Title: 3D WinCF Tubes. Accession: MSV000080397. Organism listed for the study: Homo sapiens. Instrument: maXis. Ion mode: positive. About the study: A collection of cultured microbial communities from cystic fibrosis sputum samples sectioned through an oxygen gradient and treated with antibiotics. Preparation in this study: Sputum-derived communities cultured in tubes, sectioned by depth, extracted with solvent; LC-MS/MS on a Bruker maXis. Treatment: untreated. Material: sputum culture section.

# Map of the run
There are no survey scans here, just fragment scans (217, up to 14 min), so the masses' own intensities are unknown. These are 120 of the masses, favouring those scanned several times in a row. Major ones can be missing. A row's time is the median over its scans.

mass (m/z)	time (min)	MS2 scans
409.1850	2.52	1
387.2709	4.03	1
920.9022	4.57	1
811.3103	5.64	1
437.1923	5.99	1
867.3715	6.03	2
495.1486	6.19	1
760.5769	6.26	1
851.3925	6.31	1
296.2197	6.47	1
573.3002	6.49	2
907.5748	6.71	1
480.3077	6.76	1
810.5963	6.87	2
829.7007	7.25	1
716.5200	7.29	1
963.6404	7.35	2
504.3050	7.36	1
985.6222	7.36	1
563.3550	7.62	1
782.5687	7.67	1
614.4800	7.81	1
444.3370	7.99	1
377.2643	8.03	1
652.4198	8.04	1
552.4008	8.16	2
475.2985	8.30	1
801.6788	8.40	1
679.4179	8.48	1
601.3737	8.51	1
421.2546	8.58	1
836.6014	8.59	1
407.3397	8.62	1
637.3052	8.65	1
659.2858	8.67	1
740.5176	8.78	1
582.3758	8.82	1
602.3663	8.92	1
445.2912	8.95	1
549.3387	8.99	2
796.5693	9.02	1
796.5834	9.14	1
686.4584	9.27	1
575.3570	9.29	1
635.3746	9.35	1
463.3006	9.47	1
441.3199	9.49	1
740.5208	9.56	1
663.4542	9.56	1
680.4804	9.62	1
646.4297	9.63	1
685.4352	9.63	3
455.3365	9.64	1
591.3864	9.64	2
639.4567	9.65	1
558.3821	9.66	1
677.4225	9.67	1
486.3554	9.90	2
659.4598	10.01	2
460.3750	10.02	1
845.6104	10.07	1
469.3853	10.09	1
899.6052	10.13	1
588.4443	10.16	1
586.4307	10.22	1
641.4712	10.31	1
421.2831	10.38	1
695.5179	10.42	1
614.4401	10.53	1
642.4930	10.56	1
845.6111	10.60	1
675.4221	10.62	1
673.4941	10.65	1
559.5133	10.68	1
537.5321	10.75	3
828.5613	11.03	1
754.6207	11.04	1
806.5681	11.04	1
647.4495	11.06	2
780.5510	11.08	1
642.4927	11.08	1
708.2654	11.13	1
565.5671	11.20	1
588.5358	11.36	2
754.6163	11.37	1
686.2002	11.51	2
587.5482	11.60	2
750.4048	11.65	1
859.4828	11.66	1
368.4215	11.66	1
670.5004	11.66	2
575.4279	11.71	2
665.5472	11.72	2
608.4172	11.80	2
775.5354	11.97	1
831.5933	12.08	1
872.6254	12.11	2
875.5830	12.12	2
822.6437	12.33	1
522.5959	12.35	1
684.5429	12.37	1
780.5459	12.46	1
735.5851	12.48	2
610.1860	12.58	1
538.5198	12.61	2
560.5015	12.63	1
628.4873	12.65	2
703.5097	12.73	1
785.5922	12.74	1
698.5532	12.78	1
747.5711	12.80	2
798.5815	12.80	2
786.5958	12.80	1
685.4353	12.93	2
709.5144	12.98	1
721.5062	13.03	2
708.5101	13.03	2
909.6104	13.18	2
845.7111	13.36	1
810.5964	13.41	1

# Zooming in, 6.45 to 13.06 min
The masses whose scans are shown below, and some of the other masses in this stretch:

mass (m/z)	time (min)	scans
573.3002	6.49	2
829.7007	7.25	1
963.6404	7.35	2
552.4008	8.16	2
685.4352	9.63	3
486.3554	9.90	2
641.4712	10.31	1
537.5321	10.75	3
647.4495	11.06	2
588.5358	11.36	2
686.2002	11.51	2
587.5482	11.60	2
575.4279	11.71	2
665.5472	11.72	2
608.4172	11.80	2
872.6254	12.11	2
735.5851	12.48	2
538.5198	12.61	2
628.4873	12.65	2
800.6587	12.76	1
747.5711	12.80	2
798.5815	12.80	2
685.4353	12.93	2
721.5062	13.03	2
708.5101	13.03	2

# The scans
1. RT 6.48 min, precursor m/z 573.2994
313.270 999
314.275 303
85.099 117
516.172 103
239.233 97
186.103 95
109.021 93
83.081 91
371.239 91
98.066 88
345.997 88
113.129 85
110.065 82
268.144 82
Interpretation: Likely the lipid LPI 16:0 (C25H49O12P, [M+H]+). A better scan would help confirm this.
Peaks: m/z 371.239 C20H35O6+; m/z 313.270 C19H37O3+

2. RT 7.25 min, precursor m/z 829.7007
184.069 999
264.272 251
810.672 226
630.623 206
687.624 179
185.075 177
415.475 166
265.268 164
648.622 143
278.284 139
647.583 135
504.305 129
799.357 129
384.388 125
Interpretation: No annotation.

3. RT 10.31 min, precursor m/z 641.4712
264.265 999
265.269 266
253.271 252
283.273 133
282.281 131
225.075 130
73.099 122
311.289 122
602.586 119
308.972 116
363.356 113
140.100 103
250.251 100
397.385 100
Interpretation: Tentative composition C35H65N2O8+. Another ion of the same compound would help confirm this. Some main peaks are unassigned, so the spectrum may be mixed.

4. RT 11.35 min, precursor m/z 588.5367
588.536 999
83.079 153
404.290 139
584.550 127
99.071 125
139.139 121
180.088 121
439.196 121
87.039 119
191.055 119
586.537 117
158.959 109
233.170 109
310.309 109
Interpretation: Tentative composition C36H71NNaO3+. Another ion of the same compound would help confirm this.

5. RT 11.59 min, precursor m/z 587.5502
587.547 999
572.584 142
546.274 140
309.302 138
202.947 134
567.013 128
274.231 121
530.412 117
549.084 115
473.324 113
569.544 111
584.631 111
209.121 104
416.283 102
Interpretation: Ion formula C36H72N2NaO2+; adduct and structure open. Another ion of the same compound would help confirm this.

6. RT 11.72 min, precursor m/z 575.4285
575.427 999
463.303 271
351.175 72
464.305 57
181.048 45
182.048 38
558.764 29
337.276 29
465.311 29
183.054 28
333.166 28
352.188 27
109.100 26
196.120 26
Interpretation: Tentative composition C33H60NaO6+.
Peaks: m/z 575.427 precursor; m/z 463.303 C25H44NaO6+; m/z 351.175 C17H28NaO6+; m/z 333.166 C17H26NaO5+; m/z 109.100 C8H13+

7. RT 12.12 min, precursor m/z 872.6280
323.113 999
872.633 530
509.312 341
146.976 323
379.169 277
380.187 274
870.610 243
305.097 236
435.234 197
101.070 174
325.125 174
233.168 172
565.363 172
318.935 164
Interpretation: Small ions: 101.070 C4H9N2O+.

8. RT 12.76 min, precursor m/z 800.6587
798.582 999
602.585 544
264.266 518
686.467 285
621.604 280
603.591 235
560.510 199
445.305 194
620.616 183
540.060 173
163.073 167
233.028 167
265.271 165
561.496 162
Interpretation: Tentative composition C46H90NO9+.

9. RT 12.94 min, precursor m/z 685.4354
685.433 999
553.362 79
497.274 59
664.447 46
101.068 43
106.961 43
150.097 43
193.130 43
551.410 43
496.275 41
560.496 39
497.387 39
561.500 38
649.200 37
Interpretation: Ion formula C42H63NaO4P+; adduct and structure open. Another ion of the same compound would help confirm this.

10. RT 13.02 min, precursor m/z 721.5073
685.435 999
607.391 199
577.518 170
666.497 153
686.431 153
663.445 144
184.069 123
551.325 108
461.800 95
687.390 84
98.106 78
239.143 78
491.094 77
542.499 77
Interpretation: Tentative composition C38H74O10P+. A better scan would help confirm this. Some main peaks are unassigned, so the spectrum may be mixed.

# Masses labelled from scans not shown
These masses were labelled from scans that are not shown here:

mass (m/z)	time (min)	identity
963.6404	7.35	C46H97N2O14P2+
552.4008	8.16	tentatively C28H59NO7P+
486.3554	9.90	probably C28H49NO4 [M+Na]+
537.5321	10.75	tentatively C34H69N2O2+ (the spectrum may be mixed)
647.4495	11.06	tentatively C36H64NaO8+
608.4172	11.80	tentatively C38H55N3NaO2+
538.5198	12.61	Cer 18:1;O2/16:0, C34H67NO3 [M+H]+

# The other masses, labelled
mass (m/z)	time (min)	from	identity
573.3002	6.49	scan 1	likely LPI 16:0, C25H49O12P [M+H]+
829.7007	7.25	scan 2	unlabelled
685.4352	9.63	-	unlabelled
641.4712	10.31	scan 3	tentatively C35H65N2O8+ (the spectrum may be mixed)
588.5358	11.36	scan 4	tentatively C36H71NNaO3+
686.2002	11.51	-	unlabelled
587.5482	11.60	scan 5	probably C36H72N2NaO2+
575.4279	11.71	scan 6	tentatively C33H60NaO6+
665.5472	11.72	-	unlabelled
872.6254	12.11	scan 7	unlabelled
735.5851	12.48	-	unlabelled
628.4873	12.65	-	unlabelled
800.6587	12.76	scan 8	tentatively C46H90NO9+
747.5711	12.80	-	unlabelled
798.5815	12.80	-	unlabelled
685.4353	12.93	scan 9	probably C42H63NaO4P+
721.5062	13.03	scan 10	tentatively C38H74O10P+ (the spectrum may be mixed)
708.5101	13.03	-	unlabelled